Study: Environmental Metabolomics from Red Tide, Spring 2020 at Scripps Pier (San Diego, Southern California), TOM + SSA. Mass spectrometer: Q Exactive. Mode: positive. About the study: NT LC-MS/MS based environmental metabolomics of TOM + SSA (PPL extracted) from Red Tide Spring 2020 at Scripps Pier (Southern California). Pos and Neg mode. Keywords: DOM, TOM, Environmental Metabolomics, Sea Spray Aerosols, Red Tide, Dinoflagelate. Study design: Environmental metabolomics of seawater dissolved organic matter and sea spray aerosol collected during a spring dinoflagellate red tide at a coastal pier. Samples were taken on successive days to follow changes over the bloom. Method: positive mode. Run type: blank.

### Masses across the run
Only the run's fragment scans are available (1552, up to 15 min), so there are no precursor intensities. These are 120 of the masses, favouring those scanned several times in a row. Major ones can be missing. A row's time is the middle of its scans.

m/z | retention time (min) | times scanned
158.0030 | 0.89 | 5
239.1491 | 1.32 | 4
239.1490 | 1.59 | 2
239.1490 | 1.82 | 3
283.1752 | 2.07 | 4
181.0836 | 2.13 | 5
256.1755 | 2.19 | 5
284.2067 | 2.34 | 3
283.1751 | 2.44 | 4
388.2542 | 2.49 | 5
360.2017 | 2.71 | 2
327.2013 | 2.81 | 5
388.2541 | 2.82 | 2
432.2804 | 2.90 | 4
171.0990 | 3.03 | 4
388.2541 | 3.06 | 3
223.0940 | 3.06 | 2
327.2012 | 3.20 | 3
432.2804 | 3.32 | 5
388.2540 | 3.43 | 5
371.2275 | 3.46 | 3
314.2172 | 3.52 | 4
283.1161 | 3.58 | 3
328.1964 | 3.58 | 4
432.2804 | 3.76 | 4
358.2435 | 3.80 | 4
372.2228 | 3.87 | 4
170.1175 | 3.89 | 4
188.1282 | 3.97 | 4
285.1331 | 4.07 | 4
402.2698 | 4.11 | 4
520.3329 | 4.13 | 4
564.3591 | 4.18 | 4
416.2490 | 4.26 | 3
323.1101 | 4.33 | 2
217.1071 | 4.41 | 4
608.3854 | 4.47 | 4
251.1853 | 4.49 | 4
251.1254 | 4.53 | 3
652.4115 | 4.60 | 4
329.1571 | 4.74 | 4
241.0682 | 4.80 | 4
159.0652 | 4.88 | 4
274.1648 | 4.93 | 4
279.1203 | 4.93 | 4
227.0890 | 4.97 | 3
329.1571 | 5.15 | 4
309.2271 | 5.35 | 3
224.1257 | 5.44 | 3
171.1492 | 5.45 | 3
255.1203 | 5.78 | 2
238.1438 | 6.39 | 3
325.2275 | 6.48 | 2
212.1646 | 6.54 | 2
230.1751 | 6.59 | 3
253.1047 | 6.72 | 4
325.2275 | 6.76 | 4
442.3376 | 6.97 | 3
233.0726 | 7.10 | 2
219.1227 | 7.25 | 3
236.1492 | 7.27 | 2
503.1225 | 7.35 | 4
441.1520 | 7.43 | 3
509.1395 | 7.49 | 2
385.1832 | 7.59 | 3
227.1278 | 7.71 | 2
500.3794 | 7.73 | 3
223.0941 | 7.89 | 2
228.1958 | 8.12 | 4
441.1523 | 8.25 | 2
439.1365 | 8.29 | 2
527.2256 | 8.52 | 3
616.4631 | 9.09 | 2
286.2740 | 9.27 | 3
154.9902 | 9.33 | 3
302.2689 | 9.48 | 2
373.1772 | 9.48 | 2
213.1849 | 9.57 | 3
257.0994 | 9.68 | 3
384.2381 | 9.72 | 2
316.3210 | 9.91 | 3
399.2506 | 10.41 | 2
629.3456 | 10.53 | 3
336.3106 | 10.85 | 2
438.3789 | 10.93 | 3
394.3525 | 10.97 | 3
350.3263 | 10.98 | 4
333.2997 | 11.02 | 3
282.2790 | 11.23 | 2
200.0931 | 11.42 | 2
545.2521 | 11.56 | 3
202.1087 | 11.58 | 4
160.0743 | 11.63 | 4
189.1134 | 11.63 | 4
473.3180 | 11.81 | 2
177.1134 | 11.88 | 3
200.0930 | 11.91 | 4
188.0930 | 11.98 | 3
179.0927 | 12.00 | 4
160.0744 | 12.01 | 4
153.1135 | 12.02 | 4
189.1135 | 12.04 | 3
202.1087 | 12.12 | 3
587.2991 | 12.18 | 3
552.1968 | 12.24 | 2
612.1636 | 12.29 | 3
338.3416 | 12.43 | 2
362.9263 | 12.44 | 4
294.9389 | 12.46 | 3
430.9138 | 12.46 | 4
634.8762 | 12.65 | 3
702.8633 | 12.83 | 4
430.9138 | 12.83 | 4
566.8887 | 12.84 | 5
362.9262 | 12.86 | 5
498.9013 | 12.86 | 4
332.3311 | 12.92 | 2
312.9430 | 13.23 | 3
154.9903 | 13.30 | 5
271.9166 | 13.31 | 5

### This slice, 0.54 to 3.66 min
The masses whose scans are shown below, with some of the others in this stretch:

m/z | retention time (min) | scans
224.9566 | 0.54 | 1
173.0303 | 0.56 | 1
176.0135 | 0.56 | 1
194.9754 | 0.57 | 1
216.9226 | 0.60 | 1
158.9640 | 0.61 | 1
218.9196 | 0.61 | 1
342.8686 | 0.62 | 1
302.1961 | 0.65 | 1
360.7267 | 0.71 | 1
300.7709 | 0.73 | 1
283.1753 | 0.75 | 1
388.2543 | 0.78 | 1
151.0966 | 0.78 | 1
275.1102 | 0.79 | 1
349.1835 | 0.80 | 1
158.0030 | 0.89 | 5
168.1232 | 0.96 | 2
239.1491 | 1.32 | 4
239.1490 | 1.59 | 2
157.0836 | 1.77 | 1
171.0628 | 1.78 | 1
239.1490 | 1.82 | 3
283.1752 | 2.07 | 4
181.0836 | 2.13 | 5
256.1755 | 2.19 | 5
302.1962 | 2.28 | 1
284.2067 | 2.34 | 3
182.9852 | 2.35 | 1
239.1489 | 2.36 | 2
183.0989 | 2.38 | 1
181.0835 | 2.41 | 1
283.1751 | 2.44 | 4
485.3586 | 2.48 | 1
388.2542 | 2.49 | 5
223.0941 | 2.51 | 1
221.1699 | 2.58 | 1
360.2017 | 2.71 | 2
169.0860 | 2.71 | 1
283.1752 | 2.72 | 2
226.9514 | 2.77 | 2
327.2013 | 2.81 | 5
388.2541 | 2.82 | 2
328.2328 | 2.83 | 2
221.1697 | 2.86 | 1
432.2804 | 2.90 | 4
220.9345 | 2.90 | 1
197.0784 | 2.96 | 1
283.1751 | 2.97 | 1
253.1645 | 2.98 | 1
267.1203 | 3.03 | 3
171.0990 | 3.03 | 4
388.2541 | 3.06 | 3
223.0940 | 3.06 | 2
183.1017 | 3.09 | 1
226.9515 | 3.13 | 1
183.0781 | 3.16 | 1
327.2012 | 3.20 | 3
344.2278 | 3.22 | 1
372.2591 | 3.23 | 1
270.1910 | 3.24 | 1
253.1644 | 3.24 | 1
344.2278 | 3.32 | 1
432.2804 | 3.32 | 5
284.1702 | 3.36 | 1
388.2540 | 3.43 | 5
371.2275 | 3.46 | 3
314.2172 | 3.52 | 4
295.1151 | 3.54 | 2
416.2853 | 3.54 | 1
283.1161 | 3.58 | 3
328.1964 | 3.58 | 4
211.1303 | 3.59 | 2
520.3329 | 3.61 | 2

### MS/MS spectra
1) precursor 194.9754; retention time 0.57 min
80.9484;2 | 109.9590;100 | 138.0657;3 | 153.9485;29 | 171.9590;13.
Likely inorganic or metal-containing ion. Estimated probability 0.80.

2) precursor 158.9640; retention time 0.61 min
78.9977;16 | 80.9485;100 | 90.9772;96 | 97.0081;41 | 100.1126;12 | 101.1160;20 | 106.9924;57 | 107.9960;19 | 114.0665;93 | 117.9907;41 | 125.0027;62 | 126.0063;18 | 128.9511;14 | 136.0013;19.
Likely salt cluster ion. This scan alone may not settle the call. Estimated probability 0.78.

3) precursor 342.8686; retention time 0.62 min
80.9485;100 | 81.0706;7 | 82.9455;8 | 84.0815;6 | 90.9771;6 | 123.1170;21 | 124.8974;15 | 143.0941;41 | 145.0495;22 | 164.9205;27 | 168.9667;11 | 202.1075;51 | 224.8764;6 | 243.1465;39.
Fragments with one fitting formula: 123.1170 C9H15+, 84.0815 C5H10N+, 81.0706 C6H9+.

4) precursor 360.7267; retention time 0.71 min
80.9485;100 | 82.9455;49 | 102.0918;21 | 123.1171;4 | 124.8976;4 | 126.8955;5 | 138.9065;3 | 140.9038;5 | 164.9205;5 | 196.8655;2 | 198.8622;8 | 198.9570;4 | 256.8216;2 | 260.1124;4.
Likely inorganic or metal-containing ion. Estimated probability 0.80.

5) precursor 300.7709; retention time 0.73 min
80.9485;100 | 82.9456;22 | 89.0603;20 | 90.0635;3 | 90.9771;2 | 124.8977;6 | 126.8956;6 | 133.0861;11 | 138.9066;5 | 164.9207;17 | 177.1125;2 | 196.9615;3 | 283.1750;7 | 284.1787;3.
Likely inorganic or metal-containing ion. Estimated probability 0.80.

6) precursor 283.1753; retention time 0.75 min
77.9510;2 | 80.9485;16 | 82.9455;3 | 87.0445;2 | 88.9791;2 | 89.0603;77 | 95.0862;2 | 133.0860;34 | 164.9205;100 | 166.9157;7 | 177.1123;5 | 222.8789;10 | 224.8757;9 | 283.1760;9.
Ion formula probably C12H27O7+. Some main peaks are unassigned, so the spectrum may be mixed.

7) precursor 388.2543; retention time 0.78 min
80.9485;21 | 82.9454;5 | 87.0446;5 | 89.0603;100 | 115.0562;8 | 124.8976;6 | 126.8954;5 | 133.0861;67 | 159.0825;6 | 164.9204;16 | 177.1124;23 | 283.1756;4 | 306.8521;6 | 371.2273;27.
Likely Octaethylene glycol, OCCOCCOCCOCCOCCOCCOCCOCCO (C16H34O9, [M+NH4]+). Estimated probability 0.87.
Candidates for C16H34O9 [M+NH4]+, with the chance of each:
- Octaethylene glycol, OCCOCCOCCOCCOCCOCCOCCOCCO 87%
- something else 13%
Peak assignments:
- 283.1756 C12H27O7+
- 177.1124 C8H17O4+
- 133.0861 C6H13O3+
- 89.0603 C4H9O2+
- 87.0446 C4H7O2+

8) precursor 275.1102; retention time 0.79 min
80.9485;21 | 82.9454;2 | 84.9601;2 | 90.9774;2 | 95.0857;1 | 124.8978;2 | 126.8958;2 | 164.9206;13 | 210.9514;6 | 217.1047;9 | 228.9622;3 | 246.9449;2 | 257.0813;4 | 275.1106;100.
Likely inorganic or metal-containing ion. Estimated probability 0.80.

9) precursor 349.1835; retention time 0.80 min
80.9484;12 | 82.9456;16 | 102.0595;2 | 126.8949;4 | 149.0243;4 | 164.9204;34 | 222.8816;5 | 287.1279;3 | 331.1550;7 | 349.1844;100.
Composition C14H30NaO8+; not identified further. Another ion of the same compound would help confirm this.

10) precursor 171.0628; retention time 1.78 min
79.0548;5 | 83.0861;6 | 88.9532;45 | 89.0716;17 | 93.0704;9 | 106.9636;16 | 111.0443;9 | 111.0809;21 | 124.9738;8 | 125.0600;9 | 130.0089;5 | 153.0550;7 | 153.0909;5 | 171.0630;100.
Ion formula probably C6H12NaO4+. This spectrum alone may not be enough to confirm it.

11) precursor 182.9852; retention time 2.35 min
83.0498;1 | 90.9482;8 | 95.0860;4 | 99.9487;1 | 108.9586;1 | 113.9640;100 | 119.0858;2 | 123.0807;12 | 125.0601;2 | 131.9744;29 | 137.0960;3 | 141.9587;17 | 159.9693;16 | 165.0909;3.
Likely inorganic or metal-containing ion. Estimated probability 0.80.

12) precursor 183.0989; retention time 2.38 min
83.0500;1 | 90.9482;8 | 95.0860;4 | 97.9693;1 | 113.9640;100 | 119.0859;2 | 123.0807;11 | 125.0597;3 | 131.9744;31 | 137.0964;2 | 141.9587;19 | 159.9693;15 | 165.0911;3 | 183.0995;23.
Likely inorganic or metal-containing ion. Estimated probability 0.80.

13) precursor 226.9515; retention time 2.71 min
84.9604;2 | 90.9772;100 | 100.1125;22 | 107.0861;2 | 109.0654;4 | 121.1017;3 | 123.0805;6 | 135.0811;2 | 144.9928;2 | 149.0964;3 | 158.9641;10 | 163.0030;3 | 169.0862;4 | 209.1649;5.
Likely salt cluster ion. Estimated probability 0.97.

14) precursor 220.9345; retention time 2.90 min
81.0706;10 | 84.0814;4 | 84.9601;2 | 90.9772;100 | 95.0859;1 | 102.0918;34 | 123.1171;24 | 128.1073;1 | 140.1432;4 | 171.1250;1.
Not annotated.

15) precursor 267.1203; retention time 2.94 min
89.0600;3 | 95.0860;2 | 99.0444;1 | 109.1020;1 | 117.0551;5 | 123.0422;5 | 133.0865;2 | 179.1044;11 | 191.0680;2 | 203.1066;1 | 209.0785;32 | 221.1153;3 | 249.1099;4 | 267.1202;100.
C12H20NaO5+; most likely C12H20O5 as [M+Na]+. No structure assigned. Estimated probability 0.88.
Peak assignments:
- 267.1202 C12H20NaO5+ (precursor)
- 249.1099 C12H18NaO4+
- 221.1153 C11H18NaO3+
- 209.0785 C9H14NaO4+
- 191.0680 C9H12NaO3+
- 179.1044 C9H16NaO2+
- 133.0865 C6H13O3+
- 123.0422 C5H8NaO2+
- 117.0551 C5H9O3+
- 99.0444 C5H7O2+
- 95.0860 C7H11+
- 89.0600 C4H9O2+

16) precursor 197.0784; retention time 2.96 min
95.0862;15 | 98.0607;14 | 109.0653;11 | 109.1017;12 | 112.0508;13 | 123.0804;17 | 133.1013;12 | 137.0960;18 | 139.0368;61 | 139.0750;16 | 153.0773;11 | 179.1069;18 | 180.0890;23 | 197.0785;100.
C8H14NaO4+; most likely C8H14O4 as [M+Na]+. No structure assigned. Estimated probability 0.75.
Peak assignments:
- 197.0785 C8H14NaO4+ (precursor)
- 139.0750 C8H11O2+
- 139.0368 C5H8NaO3+
- 123.0804 C8H11O+
- 109.0653 C7H9O+
- 95.0862 C7H11+

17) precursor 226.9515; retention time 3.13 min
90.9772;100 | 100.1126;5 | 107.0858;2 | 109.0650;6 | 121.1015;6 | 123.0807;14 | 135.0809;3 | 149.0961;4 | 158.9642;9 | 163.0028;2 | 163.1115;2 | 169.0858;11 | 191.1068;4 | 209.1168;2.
Likely salt cluster ion. Estimated probability 0.80.

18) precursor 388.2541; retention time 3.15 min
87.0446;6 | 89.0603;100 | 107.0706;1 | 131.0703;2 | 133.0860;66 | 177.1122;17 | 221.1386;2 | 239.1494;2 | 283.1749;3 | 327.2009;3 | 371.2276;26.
Octaethylene glycol, OCCOCCOCCOCCOCCOCCOCCOCCO; C16H34O9, [M+NH4]+. No standard was run. Estimated probability 0.91.
Candidates for C16H34O9 [M+NH4]+, with the chance of each:
- Octaethylene glycol, OCCOCCOCCOCCOCCOCCOCCOCCO 91%
- something else 9%
Peak assignments:
- 177.1122 C8H17O4+
- 133.0860 C6H13O3+
- 89.0603 C4H9O2+
- 87.0446 C4H7O2+

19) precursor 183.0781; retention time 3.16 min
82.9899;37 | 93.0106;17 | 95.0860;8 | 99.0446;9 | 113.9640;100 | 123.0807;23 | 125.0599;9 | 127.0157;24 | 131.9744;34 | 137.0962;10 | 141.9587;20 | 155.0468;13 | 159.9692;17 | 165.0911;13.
Ion formula probably C6H16O4P+. This spectrum alone may not be enough to confirm it. Some main peaks are unassigned, so the spectrum may be mixed.

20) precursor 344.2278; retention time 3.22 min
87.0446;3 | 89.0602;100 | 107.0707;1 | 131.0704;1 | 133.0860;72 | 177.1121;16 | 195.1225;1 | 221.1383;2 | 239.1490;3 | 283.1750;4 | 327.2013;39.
heptaethylene glycol, OCCOCCOCCOCCOCCOCCOCCO; C14H30O8, [M+NH4]+. No standard was run. Estimated probability 0.96. Likely class: Organooxygen compounds.
Candidates for C14H30O8 [M+NH4]+, with the chance of each:
- heptaethylene glycol, OCCOCCOCCOCCOCCOCCOCCO 96%
- something else 4%
Peak assignments:
- 177.1121 C8H17O4+
- 133.0860 C6H13O3+
- 89.0602 C4H9O2+

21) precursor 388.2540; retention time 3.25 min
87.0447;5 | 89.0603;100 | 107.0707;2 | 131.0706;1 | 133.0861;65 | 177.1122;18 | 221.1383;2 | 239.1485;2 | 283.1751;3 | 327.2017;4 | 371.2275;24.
Octaethylene glycol, OCCOCCOCCOCCOCCOCCOCCOCCO; C16H34O9, [M+NH4]+. No standard was run. Estimated probability 0.91.
Candidates for C16H34O9 [M+NH4]+, with the chance of each:
- Octaethylene glycol, OCCOCCOCCOCCOCCOCCOCCOCCO 91%
- something else 9%
Peak assignments:
- 177.1122 C8H17O4+
- 133.0861 C6H13O3+
- 89.0603 C4H9O2+
- 87.0447 C4H7O2+

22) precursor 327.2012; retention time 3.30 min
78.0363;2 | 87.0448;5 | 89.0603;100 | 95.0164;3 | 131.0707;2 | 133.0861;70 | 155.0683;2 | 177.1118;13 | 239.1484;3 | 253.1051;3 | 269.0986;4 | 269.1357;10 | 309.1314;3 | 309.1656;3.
heptaethylene glycol, OCCOCCOCCOCCOCCOCCOCCO; C14H30O8, [M+H]+. No standard was run. Estimated probability 0.96. Likely class: Organooxygen compounds.
Candidates for C14H30O8 [M+H]+, with the chance of each:
- heptaethylene glycol, OCCOCCOCCOCCOCCOCCOCCO 96%
- something else 4%
Peak assignments:
- 177.1118 C8H17O4+
- 133.0861 C6H13O3+
- 89.0603 C4H9O2+
- 87.0448 C4H7O2+

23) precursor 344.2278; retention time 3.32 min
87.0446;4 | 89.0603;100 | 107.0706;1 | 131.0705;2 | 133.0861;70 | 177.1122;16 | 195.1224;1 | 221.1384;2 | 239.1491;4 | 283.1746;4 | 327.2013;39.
heptaethylene glycol, OCCOCCOCCOCCOCCOCCOCCO; C14H30O8, [M+NH4]+. No standard was run. Estimated probability 0.96. Likely class: Organooxygen compounds.
Candidates for C14H30O8 [M+NH4]+, with the chance of each:
- heptaethylene glycol, OCCOCCOCCOCCOCCOCCOCCO 96%
- something else 4%
Peak assignments:
- 177.1122 C8H17O4+
- 133.0861 C6H13O3+
- 89.0603 C4H9O2+

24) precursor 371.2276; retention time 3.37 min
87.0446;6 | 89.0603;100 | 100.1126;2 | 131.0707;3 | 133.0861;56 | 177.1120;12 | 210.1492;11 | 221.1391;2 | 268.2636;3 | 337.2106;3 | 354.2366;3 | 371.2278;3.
Appears at about the same time as scan 21, and together they fit one molecule, C16H34O9, as [M+NH4]+ there and [M+H]+ here. Octaethylene glycol, OCCOCCOCCOCCOCCOCCOCCOCCO; C16H34O9, [M+H]+. No standard was run. Estimated probability 0.91. Likely class: Organooxygen compounds.
Candidates for C16H34O9 [M+H]+, with the chance of each:
- Octaethylene glycol, OCCOCCOCCOCCOCCOCCOCCOCCO 91%
- something else 9%
Peak assignments:
- 371.2278 C16H35O9+ (precursor)
- 177.1120 C8H17O4+
- 133.0861 C6H13O3+
- 89.0603 C4H9O2+
- 87.0446 C4H7O2+

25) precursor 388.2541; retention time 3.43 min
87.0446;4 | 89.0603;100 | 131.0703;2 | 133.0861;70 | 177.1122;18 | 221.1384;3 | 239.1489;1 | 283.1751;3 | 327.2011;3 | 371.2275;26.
Octaethylene glycol, OCCOCCOCCOCCOCCOCCOCCOCCO; C16H34O9, [M+NH4]+. No standard was run. Estimated probability 0.91.
Candidates for C16H34O9 [M+NH4]+, with the chance of each:
- Octaethylene glycol, OCCOCCOCCOCCOCCOCCOCCOCCO 91%
- something else 9%
Peak assignments:
- 177.1122 C8H17O4+
- 133.0861 C6H13O3+
- 89.0603 C4H9O2+
- 87.0446 C4H7O2+

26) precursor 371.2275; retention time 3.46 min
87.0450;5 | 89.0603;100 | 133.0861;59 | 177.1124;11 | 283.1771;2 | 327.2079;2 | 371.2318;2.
This mass peaks at the same time as that of scan 21, and the two masses fit one molecule, C16H34O9, as [M+NH4]+ there and [M+H]+ here. Octaethylene glycol, OCCOCCOCCOCCOCCOCCOCCOCCO; C16H34O9, [M+H]+. No standard was run. Estimated probability 0.92.
Candidates for C16H34O9 [M+H]+, with the chance of each:
- Octaethylene glycol, OCCOCCOCCOCCOCCOCCOCCOCCO 92%
- something else 8%
Peak assignments:
- 371.2318 C16H35O9+ (precursor)
- 177.1124 C8H17O4+
- 133.0861 C6H13O3+
- 89.0603 C4H9O2+
- 87.0450 C4H7O2+

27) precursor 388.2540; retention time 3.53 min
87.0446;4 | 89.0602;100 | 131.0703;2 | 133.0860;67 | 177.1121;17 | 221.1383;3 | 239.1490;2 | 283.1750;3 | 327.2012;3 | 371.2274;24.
Octaethylene glycol, OCCOCCOCCOCCOCCOCCOCCOCCO; C16H34O9, [M+NH4]+. No standard was run. Estimated probability 0.91. Likely class: Organooxygen compounds.
Candidates for C16H34O9 [M+NH4]+, with the chance of each:
- Octaethylene glycol, OCCOCCOCCOCCOCCOCCOCCOCCO 91%
- something else 9%
Peak assignments:
- 177.1121 C8H17O4+
- 133.0860 C6H13O3+
- 89.0602 C4H9O2+
- 87.0446 C4H7O2+

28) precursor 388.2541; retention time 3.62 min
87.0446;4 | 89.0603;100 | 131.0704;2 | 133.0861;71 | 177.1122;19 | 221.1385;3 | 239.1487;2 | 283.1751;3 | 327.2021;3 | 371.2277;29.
Octaethylene glycol, OCCOCCOCCOCCOCCOCCOCCOCCO; C16H34O9, [M+NH4]+. No standard was run. Estimated probability 0.92.
Candidates for C16H34O9 [M+NH4]+, with the chance of each:
- Octaethylene glycol, OCCOCCOCCOCCOCCOCCOCCOCCO 92%
- something else 8%
Peak assignments:
- 371.2277 C16H35O9+
- 177.1122 C8H17O4+
- 133.0861 C6H13O3+
- 89.0603 C4H9O2+
- 87.0446 C4H7O2+

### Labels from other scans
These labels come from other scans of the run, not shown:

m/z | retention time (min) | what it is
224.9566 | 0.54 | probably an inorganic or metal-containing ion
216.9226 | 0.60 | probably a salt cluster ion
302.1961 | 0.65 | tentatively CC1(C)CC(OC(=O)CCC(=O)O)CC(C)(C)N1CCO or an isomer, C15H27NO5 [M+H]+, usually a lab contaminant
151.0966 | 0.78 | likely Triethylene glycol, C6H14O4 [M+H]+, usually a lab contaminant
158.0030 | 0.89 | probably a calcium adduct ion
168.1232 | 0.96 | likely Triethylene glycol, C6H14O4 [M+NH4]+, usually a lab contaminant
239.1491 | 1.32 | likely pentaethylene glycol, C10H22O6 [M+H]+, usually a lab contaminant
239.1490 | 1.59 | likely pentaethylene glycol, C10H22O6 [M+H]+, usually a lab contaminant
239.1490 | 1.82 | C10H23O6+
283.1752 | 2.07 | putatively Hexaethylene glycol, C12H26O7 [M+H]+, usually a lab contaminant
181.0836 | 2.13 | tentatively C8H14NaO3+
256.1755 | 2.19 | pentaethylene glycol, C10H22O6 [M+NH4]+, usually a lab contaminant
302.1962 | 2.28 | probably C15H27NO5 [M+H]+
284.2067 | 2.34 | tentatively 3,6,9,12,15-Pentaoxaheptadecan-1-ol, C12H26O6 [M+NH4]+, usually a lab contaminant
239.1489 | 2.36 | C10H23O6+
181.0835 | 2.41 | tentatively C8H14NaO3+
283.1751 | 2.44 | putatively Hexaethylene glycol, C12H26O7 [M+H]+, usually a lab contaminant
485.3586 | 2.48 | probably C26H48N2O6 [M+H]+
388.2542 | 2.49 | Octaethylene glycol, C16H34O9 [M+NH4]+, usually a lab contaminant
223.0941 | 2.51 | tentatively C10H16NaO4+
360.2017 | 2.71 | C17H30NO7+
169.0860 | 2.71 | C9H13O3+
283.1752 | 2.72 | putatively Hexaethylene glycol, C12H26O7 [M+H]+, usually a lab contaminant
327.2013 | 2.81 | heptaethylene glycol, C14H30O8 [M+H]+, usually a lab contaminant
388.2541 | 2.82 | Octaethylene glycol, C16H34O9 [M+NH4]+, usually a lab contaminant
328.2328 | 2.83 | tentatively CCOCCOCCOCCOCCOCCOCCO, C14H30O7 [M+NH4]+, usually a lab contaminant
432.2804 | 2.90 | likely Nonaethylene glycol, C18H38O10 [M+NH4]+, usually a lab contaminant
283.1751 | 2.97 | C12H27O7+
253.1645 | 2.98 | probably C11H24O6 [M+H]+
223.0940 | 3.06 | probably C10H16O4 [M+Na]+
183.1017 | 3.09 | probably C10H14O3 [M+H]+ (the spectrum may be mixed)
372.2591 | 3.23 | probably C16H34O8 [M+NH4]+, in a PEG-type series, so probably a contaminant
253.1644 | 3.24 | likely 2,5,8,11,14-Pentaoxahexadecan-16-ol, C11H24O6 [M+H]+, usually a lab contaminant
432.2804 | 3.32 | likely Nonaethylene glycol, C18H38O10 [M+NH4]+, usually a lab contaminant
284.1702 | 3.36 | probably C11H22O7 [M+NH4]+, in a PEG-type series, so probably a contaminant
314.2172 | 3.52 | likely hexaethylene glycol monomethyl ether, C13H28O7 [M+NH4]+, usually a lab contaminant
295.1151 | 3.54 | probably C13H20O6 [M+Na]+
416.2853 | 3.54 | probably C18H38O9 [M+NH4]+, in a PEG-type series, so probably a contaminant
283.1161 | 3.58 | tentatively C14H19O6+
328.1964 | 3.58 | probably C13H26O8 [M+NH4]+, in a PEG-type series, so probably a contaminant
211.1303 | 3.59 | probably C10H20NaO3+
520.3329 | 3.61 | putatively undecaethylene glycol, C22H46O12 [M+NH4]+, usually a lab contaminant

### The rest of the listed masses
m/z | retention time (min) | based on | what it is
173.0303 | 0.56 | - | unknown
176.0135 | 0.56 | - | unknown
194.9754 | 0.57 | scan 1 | probably an inorganic or metal-containing ion
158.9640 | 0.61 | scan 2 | probably a salt cluster ion
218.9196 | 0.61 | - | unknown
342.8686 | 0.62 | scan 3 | unknown
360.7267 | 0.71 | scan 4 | probably an inorganic or metal-containing ion
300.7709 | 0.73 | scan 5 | probably an inorganic or metal-containing ion
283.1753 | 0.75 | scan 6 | tentatively C12H27O7+ (the spectrum may be mixed)
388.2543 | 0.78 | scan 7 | likely Octaethylene glycol, C16H34O9 [M+NH4]+, usually a lab contaminant
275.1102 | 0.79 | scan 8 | probably an inorganic or metal-containing ion
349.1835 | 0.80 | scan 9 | probably C14H30NaO8+
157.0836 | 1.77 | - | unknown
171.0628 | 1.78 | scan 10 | tentatively C6H12NaO4+
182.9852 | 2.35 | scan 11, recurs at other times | probably an inorganic or metal-containing ion (perhaps background, or a peak's tail)
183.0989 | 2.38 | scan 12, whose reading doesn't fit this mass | unknown
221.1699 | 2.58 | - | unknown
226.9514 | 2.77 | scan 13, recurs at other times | probably a salt cluster ion (perhaps background, or a peak's tail)
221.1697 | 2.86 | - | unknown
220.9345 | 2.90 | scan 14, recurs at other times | unknown (perhaps background, or a peak's tail)
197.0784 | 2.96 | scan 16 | probably C8H14O4 [M+Na]+
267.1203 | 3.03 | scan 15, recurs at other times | probably C12H20O5 [M+Na]+ (perhaps background, or a peak's tail)
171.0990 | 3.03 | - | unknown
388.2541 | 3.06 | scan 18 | Octaethylene glycol, C16H34O9 [M+NH4]+, usually a lab contaminant
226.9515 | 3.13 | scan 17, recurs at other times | probably a salt cluster ion (perhaps background, or a peak's tail)
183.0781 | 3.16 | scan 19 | tentatively C6H16O4P+ (the spectrum may be mixed)
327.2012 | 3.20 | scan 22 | heptaethylene glycol, C14H30O8 [M+H]+, usually a lab contaminant
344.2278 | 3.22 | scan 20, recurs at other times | heptaethylene glycol, C14H30O8 [M+NH4]+, usually a lab contaminant (perhaps background, or a peak's tail)
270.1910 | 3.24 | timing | probably [M+NH4]+ of the molecule that gives 253.1644 (likely 2,5,8,11,14-Pentaoxahexadecan-16-ol), usually a lab contaminant
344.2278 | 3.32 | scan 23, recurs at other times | heptaethylene glycol, C14H30O8 [M+NH4]+, usually a lab contaminant (perhaps background, or a peak's tail)
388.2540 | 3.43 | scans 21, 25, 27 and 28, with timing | probably [M+NH4]+ of the molecule that gives 371.2275 (Octaethylene glycol), usually a lab contaminant
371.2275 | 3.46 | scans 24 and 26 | Octaethylene glycol, C16H34O9 [M+H]+, usually a lab contaminant

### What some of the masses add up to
- At 3.24 min, 2 masses probably come from one molecule, likely 2,5,8,11,14-Pentaoxahexadecan-16-ol (C11H24O6), usually a lab contaminant: 253.1644 [M+H]+ and 270.1910 [M+NH4]+.
- At 3.46 min, 2 masses probably come from one molecule, Octaethylene glycol (C16H34O9), usually a lab contaminant: 371.2275 [M+H]+ and 388.2540 [M+NH4]+.